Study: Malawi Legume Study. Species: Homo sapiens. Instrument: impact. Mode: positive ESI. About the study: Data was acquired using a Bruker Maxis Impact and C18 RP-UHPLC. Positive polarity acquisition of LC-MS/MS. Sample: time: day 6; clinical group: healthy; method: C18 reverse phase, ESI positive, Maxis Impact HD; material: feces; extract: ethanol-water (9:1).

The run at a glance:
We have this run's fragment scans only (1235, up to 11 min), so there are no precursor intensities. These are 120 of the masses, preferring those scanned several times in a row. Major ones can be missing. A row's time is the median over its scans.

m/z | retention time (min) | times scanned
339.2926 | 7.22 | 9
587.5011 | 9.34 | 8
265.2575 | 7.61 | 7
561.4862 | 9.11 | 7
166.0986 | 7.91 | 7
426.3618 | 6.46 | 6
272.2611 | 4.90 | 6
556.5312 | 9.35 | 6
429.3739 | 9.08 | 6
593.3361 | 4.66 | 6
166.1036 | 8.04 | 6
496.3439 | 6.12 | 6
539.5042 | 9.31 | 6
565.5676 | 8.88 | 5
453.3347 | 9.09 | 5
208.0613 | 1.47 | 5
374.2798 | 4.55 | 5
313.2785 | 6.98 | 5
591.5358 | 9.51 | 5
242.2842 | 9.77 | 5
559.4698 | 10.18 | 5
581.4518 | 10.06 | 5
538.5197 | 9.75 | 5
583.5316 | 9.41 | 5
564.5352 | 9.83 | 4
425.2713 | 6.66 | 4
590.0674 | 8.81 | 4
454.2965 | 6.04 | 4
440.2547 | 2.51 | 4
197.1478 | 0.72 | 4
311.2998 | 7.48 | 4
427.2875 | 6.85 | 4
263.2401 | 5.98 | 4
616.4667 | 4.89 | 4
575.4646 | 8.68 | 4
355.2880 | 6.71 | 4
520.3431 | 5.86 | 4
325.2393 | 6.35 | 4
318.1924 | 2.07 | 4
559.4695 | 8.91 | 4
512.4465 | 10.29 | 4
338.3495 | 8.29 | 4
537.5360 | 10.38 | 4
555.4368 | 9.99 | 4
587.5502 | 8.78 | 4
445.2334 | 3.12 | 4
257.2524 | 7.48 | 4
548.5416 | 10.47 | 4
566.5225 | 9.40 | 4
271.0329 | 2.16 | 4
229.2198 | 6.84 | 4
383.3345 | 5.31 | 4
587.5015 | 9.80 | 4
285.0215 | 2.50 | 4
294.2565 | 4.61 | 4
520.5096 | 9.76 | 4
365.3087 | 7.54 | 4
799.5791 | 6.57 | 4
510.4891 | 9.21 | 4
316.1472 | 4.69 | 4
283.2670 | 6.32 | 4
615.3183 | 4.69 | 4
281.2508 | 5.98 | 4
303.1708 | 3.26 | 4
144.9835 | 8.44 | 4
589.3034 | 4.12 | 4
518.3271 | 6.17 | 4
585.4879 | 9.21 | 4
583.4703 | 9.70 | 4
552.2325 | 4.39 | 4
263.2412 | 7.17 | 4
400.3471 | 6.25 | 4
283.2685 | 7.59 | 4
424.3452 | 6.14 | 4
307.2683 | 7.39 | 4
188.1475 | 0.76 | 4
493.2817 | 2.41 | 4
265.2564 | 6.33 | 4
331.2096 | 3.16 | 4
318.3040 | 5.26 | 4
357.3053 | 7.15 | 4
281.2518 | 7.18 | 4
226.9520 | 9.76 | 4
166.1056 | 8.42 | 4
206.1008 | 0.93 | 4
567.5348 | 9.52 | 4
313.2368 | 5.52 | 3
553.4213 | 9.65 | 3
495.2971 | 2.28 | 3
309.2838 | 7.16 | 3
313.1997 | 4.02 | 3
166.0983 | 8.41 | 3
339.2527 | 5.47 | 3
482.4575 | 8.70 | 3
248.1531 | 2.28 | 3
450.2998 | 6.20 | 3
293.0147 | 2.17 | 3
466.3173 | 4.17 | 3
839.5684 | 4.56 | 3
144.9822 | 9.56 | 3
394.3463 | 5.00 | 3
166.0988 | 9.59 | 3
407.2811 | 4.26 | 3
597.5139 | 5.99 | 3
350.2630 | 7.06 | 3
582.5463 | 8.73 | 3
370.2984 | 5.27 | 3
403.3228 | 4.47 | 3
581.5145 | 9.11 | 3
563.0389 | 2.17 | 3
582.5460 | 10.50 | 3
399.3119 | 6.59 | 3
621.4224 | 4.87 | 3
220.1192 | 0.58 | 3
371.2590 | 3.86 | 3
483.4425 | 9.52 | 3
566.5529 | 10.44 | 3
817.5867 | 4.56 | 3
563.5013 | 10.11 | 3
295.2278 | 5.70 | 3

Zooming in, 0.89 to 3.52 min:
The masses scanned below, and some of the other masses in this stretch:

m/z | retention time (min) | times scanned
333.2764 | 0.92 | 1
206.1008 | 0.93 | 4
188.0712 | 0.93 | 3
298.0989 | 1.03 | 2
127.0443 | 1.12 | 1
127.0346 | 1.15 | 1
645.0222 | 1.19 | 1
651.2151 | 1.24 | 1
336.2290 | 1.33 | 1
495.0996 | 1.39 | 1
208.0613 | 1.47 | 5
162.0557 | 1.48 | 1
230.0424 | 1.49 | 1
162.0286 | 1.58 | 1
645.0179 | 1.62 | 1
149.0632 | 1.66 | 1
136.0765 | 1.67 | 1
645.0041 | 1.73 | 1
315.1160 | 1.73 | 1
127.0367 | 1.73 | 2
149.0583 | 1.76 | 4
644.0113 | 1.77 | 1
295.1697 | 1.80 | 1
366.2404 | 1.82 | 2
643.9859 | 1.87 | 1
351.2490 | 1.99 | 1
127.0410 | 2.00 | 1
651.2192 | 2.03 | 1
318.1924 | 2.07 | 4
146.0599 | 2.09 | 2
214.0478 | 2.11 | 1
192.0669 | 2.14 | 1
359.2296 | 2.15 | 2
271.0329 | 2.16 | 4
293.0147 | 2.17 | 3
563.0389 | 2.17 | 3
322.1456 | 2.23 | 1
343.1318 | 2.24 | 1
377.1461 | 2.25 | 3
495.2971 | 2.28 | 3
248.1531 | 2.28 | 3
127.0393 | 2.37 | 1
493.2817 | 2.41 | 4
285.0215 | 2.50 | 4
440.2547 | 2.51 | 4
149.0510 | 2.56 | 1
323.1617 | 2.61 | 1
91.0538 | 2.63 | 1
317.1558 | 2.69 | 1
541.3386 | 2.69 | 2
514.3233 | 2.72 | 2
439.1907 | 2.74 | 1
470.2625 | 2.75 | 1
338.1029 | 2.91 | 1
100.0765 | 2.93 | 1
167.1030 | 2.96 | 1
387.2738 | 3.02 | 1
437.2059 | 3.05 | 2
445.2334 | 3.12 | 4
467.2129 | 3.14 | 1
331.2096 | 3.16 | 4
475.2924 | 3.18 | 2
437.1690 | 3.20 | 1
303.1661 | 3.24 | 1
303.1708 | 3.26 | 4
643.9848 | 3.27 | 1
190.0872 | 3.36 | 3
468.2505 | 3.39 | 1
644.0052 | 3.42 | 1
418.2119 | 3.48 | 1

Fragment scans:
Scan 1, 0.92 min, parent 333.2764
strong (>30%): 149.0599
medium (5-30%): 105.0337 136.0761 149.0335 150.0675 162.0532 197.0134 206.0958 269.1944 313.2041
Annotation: Formula candidates: C17H37N2O4+, score 0.10. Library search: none.

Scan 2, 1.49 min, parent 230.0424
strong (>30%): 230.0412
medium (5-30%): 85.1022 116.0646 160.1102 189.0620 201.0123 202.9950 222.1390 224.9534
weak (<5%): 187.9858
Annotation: Best ion formula, uncertain: C10H9NNaO4+. Another ion of the same compound would help confirm this.

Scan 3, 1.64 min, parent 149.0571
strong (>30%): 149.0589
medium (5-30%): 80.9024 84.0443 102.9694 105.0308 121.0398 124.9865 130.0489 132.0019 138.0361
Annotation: By mass alone: 84.0443 C4H6NO+. Formula: undetermined. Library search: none.

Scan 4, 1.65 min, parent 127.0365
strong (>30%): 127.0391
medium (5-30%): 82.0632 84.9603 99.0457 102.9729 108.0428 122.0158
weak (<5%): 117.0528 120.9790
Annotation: Reads as inorganic or metal-containing ion. A better scan would help confirm this. Estimated probability 0.55.

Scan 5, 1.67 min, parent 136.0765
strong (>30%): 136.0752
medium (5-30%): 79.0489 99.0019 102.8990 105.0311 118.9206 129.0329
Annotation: Best ion formula, uncertain: C8H10NO+. A better scan would help confirm this.

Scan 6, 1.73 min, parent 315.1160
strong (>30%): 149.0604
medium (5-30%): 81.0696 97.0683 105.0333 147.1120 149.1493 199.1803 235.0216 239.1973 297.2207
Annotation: By mass alone: 147.1120 C6H15N2O2+, 81.0696 C6H9+. Formula candidates: C11H20N2NaO7+, score 0.14. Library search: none.

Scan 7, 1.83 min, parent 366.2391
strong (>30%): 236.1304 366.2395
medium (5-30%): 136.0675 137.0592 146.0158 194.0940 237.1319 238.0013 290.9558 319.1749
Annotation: Ion C19H32N3O4+, likely [M+H]+ of C19H31N3O4; structure open. Estimated probability 0.90. Class: Phenols. A better scan would help confirm this.
Peak formulas, by exact mass: m/z 137.0592 C8H9O2+; m/z 366.2395 C19H32N3O4+ (precursor)
Chance of each structure for C19H31N3O4 [M+H]+: 18% COc1cc(CCC(=O)NCCCNCCCCNC(C)=O)ccc1O (in silico); 82% none of these

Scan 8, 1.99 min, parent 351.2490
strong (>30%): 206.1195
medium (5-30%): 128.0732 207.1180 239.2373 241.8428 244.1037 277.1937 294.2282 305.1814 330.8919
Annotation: Formula: undetermined. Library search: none.

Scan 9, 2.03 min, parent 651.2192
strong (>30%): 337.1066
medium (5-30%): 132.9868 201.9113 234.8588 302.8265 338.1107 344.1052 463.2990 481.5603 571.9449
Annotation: Tentatively Diethylene glycol dibenzoate, O=C(OCCOCCOC(=O)c1ccccc1)c1ccccc1 (C18H18O5, [2M+Na]+). Another ion of the same compound would help confirm this. Estimated probability 0.65.

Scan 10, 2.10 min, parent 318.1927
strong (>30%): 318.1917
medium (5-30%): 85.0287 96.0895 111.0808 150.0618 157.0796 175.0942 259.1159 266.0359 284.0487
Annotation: Composition C15H28NO6+; not identified further. A better scan would help confirm this.

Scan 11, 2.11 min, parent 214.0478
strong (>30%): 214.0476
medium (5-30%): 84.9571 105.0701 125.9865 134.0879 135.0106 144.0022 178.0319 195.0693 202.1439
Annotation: Best ion formula, uncertain: C10H9NNaO3+. Another ion of the same compound would help confirm this.

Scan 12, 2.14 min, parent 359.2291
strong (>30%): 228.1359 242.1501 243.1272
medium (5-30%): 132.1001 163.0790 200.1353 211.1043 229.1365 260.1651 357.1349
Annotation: Best ion formula, uncertain: C16H31N4O5+. Estimated probability 0.54.
Peak formulas, by exact mass: m/z 211.1043 C5H15N4O5+ (C11H16 lost); m/z 242.1501 C11H20N3O3+ (C5H11NO2 lost)
Chance of each structure for C16H30N4O5 [M+H]+: 15% Val-Gln-Leu, CC(C)CC(NC(=O)C(CCC(N)=O)NC(=O)C(N)C(C)C)C(=O)O; 7% Val-Gln-Ile, CCC(C)C(NC(=O)C(CCC(N)=O)NC(=O)C(N)C(C)C)C(=O)O; 78% none of these

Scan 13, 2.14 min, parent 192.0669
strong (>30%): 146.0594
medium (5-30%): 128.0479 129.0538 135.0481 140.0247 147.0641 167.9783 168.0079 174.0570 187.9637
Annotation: Tentatively (2-oxo-2,3-dihydro-1H-indol-3-yl)acetic acid, O=C(O)CC1C(O)=Nc2ccccc21 (C10H9NO3, [M+H]+). A better scan would help confirm this. Estimated probability 0.55.
Peak formulas, by exact mass: m/z 146.0594 C9H8NO+ (CH2O2 lost)
Chance of each structure for C10H9NO3 [M+H]+: 55% (2-oxo-2,3-dihydro-1H-indol-3-yl)acetic acid, O=C(O)CC1C(O)=Nc2ccccc21; 4% 5-hydroxyindole-3-acetic acid, O=C(O)Cc1c[nH]c2ccc(O)cc12; 41% none of these

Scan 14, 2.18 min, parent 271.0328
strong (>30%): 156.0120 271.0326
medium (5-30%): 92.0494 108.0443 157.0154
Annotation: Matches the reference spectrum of sulfamethizole. Formula C9H10N4O2S2, ion [M+H]+, structure Cc1nnc(NS(=O)(=O)c2ccc(N)cc2)s1. Compound class: Benzenoids > Benzene and substituted derivatives.
Peak formulas, by exact mass: m/z 92.0494 C6H6N+ (piece *c1ccc(N)cc1); m/z 108.0443 C6H6NO+ (C3H5N3OS2 lost); m/z 156.0120 C6H6NO2S+ (piece *S(=O)(=O)c1ccc(N)cc1); m/z 271.0326 C9H11N4O2S2+ (precursor)

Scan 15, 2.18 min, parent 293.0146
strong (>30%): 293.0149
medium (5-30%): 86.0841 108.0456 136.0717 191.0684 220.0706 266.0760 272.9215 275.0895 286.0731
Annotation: Elutes with scan 14, and the two masses fit one molecule, C9H10N4O2S2, as [M+H]+ there and [M+Na]+ here. That would make the ion C9H10N4NaO2S2+.

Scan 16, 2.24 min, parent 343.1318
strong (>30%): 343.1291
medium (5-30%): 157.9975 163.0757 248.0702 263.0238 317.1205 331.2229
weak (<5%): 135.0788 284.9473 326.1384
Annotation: Best ion formula, uncertain: C18H19N2O5+. A better scan would help confirm this.

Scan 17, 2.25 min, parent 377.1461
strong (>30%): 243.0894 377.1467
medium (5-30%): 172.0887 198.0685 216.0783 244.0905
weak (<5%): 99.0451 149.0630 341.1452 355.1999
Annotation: Likely Riboflavin, Cc1cc2nc3c(=O)[nH]c(=O)nc-3n(CC(O)C(O)C(O)CO)c2cc1C (C17H20N4O6, [M+H]+). Estimated probability 0.90. Class: Pteridines and derivatives.
Peak formulas, by exact mass: m/z 99.0451 C5H7O2+; m/z 377.1467 C17H21N4O6+ (precursor)
Chance of each structure for C17H20N4O6 [M+H]+: 90% Riboflavin, Cc1cc2nc3c(=O)[nH]c(=O)nc-3n(CC(O)C(O)C(O)CO)c2cc1C; 10% none of these

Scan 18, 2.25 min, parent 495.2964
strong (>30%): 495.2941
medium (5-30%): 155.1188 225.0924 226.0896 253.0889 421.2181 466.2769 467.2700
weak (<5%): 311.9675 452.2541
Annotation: Composition C28H39N4O4+; not identified further. A better scan would help confirm this.

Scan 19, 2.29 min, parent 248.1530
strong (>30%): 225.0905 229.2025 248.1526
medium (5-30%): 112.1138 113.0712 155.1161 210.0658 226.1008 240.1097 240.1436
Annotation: By mass alone: 113.0712 C5H9N2O+. Formula: undetermined. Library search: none.

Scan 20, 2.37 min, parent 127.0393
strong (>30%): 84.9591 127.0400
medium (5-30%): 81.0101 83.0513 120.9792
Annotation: Best ion formula, uncertain: C6H7O3+.

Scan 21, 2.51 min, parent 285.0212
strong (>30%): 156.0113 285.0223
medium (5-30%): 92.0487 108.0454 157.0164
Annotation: Likely Sulfachloropyridazine, Nc1ccc(S(=O)(=O)Nc2ccc(Cl)nn2)cc1 (C10H9ClN4O2S, [M+H]+). Estimated probability 0.87. Class: Benzene and substituted derivatives.
Peak formulas, by exact mass: m/z 92.0487 C6H6N+ (piece *c1ccc(N)cc1); m/z 108.0454 C6H6NO+ (C4H4ClN3OS lost); m/z 156.0113 C6H6NO2S+ (piece *S(=O)(=O)c1ccc(N)cc1); m/z 285.0223 C10H10ClN4O2S+ (precursor)
Chance of each structure for C10H9ClN4O2S [M+H]+: 87% Sulfachloropyridazine, Nc1ccc(S(=O)(=O)Nc2ccc(Cl)nn2)cc1; 4% Sulfaclozine, Nc1ccc(S(=O)(=O)Nc2cncc(Cl)n2)cc1; 9% none of these

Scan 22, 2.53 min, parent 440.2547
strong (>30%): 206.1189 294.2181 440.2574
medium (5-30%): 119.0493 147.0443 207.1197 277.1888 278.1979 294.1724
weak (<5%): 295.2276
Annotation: Ion C25H34N3O4+, likely [M+H]+ of C25H33N3O4; structure open. Estimated probability 0.95. Class: Cinnamic acids and derivatives.
Peak formulas, by exact mass: m/z 119.0493 C8H7O+; m/z 147.0443 C9H7O2+; m/z 206.1189 C12H16NO2+; m/z 294.2181 C16H28N3O2+ (C9H6O2 lost); m/z 440.2574 C25H34N3O4+ (precursor)
Chance of each structure for C25H33N3O4 [M+H]+: 13% NCCCCN(CCCNC(=O)CCc1ccc(O)cc1)C(=O)C=Cc1ccc(O)cc1 (in silico); 9% O=C(C=Cc1ccc(O)cc1)NCCCCNCCCNC(=O)CCc1ccc(O)cc1 (in silico); 78% none of these

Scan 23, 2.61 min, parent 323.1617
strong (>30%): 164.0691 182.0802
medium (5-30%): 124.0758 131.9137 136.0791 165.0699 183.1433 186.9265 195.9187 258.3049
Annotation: Best ion formula, uncertain: C16H23N2O5+. Estimated probability 0.51.
Peak formulas, by exact mass: m/z 124.0758 C7H10NO+ (C9H13NO4 lost); m/z 182.0802 C9H12NO3+ (C7H11NO2 lost)

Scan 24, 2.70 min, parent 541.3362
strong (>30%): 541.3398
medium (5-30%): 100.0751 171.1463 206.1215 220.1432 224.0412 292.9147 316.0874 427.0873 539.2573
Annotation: Best ion formula, uncertain: C30H45N4O5+. A better scan would help confirm this.

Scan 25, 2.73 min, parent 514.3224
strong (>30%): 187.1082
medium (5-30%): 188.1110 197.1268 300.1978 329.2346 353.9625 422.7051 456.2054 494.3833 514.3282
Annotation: Ion C24H44N5O7+, likely [M+H]+ of C24H43N5O7; structure open. A better scan would help confirm this. Estimated probability 0.71.
Peak formulas, by exact mass: m/z 187.1082 C8H15N2O3+; m/z 514.3282 C24H44N5O7+ (precursor)

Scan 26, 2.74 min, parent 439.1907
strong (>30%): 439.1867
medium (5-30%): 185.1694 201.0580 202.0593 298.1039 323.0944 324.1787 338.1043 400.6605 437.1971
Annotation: Best ion formula, uncertain: C24H27N2O6+. A better scan would help confirm this.

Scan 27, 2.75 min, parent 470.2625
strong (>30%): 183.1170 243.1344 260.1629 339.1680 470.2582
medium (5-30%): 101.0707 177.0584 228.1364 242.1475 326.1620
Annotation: Ion C26H36N3O5+, likely [M+H]+ of C26H35N3O5; structure open. A better scan would help confirm this. Estimated probability 0.88.
Peak formulas, by exact mass: m/z 101.0707 C4H9N2O+; m/z 183.1170 C14H15+; m/z 243.1344 C11H19N2O4+; m/z 260.1629 C16H22NO2+; m/z 339.1680 C20H23N2O3+ (C6H13NO2 lost)
Chance of each structure for C26H35N3O5 [M+H]+: 11% COc1cc(C=CC(=O)NCCCCNCCCNC(=O)CCc2ccc(O)cc2)ccc1O (in silico); 6% COc1cc(C=CC(=O)NCCCNCCCCNC(=O)CCc2ccc(O)cc2)ccc1O (in silico); 83% none of these

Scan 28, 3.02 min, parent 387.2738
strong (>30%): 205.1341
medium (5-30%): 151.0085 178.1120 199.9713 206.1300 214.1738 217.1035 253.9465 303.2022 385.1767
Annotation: Composition C20H36N4NaO2+; not identified further. A better scan would help confirm this. Estimated probability 0.96.
Peak formulas, by exact mass: m/z 205.1341 C12H17N2O+ (C8H19N2NaO lost); m/z 303.2022 C16H28N2NaO2+ (C4H8N2 lost)

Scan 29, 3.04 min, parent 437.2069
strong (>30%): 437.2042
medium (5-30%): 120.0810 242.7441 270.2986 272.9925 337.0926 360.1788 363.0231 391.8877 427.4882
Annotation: Best ion formula, uncertain: C23H30N2NaO5+. A better scan would help confirm this.

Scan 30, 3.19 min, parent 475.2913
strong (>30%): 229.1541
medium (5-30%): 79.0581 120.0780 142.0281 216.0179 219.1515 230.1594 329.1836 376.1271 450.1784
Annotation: Best ion formula, uncertain: C25H39N4O5+. Estimated probability 0.51.
Peak formulas, by exact mass: m/z 229.1541 C11H21N2O3+

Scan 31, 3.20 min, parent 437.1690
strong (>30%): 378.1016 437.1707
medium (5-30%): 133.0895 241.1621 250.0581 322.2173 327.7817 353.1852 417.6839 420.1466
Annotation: Best ion formula, uncertain: C24H25N2O6+. A better scan would help confirm this.

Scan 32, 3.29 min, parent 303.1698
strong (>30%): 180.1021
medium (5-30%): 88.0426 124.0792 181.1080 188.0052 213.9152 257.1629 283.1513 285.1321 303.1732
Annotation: Best ion formula, uncertain: C17H23N2O3+. Estimated probability 0.52.
Peak formulas, by exact mass: m/z 180.1021 C10H14NO2+ (C7H9NO lost); m/z 257.1629 C16H21N2O+ (CH2O2 lost); m/z 303.1732 C17H23N2O3+ (precursor)

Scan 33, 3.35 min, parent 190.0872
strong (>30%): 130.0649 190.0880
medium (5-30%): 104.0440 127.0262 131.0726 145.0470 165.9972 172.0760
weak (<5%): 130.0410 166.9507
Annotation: Ion C11H12NO2+, likely [M+H]+ of C11H11NO2; structure open. Estimated probability 0.93. Class: Indoles and derivatives.
Peak formulas, by exact mass: m/z 130.0649 C9H8N+ (C2H4O2 lost); m/z 172.0760 C11H10NO+ (H2O lost); m/z 190.0880 C11H12NO2+ (precursor)
Chance of each structure for C11H11NO2 [M+H]+: 23% Indole-3-propionic acid, O=C(O)CCc1c[nH]c2ccccc12; 77% none of these

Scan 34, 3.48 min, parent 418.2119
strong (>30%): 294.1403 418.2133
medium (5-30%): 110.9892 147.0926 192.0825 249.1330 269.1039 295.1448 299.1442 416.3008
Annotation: Ion C25H28N3O3+, likely [M+H]+ of C25H27N3O3; structure open. A better scan would help confirm this. Estimated probability 0.71.
Peak formulas, by exact mass: m/z 147.0926 C9H11N2+; m/z 299.1442 C22H19O+ (C3H9N3O2 lost); m/z 418.2133 C25H28N3O3+ (precursor)
Chance of each structure: 6% Milveterol, O=CNc1cc(C(O)CNCCc2ccc(NCC(O)c3ccccc3)cc2)ccc1O as [M+H-H2O]+; 4% CCc1cc(C(=O)OOCc2ccccc2)c(C)nc1-c1ccc2c(ccn2C)c1 as [M+NH4]+; 90% none of these

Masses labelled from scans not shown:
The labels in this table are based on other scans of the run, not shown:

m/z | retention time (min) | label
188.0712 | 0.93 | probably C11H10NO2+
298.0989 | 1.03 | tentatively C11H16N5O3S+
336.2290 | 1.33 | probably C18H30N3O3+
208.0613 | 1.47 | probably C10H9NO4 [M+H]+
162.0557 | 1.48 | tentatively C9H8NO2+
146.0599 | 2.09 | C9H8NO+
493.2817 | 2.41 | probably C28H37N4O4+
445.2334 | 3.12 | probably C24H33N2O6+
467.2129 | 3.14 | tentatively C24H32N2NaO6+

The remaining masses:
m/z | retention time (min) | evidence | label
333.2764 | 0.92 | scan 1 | no label
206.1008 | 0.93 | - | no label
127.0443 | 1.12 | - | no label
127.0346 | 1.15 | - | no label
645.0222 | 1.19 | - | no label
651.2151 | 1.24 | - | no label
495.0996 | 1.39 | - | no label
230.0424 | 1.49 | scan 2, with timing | probably [M+Na]+ of the molecule that gives 208.0613 (C10H9NO4)
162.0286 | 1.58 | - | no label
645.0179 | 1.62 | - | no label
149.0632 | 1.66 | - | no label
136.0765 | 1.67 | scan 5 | tentatively C8H10NO+
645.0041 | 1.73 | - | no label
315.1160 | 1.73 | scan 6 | no label
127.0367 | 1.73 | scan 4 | probably an inorganic or metal-containing ion
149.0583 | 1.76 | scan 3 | no label
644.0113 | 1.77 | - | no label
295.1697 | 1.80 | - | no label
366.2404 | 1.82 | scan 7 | probably C19H31N3O4 [M+H]+
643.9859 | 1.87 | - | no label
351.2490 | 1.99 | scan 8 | no label
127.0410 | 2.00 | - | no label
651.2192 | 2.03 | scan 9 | tentatively Diethylene glycol dibenzoate, C18H18O5 [2M+Na]+, usually a lab contaminant
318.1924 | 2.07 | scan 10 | probably C15H28NO6+
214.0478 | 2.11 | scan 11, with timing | probably [M+Na]+ of the molecule that gives 192.0669 (tentatively (2-oxo-2,3-dihydro-1H-indol-3-yl)acetic acid)
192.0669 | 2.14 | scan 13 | tentatively (2-oxo-2,3-dihydro-1H-indol-3-yl)acetic acid, C10H9NO3 [M+H]+
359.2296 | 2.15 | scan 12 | tentatively C16H31N4O5+
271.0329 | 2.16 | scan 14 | putatively sulfamethizole, C9H10N4O2S2 [M+H]+, often an added standard
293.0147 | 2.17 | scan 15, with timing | probably [M+Na]+ of the molecule that gives 271.0329 (putatively sulfamethizole), often an added standard
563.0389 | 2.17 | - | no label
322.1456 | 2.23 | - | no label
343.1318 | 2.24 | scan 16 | tentatively C18H19N2O5+
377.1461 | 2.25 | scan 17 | likely Riboflavin, C17H20N4O6 [M+H]+
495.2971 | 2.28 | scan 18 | probably C28H39N4O4+
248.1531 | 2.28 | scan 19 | no label
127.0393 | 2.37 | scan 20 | tentatively C6H7O3+
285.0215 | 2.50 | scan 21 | likely Sulfachloropyridazine, C10H9ClN4O2S [M+H]+, often an added standard
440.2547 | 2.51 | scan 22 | probably C25H33N3O4 [M+H]+
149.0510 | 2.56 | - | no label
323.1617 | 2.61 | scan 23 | tentatively C16H23N2O5+
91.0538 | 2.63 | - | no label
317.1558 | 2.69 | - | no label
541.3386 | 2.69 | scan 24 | tentatively C30H45N4O5+
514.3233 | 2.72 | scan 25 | probably C24H43N5O7 [M+H]+
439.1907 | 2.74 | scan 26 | tentatively C24H27N2O6+
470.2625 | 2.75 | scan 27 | probably C26H35N3O5 [M+H]+
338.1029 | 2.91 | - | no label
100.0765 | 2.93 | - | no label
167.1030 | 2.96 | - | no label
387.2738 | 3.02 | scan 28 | probably C20H36N4NaO2+
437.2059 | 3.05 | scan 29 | tentatively C23H30N2NaO5+
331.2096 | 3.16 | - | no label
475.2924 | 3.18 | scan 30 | tentatively C25H39N4O5+
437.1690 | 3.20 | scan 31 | tentatively C24H25N2O6+
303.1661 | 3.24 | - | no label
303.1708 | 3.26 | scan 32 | tentatively C17H23N2O3+
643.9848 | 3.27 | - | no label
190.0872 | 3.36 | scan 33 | probably C11H11NO2 [M+H]+
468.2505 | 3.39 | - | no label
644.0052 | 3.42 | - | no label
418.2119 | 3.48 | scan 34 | probably C25H27N3O3 [M+H]+

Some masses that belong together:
- At 1.47 min, 2 masses probably come from one molecule, C10H9NO4: 208.0613 [M+H]+ and 230.0424 [M+Na]+.
- At 2.14 min, 2 masses probably come from one molecule, tentatively (2-oxo-2,3-dihydro-1H-indol-3-yl)acetic acid (C10H9NO3): 192.0669 [M+H]+ and 214.0478 [M+Na]+.
- At 2.16 min, 2 masses probably come from one molecule, putatively sulfamethizole (C9H10N4O2S2), often an added standard: 271.0329 [M+H]+ and 293.0147 [M+Na]+.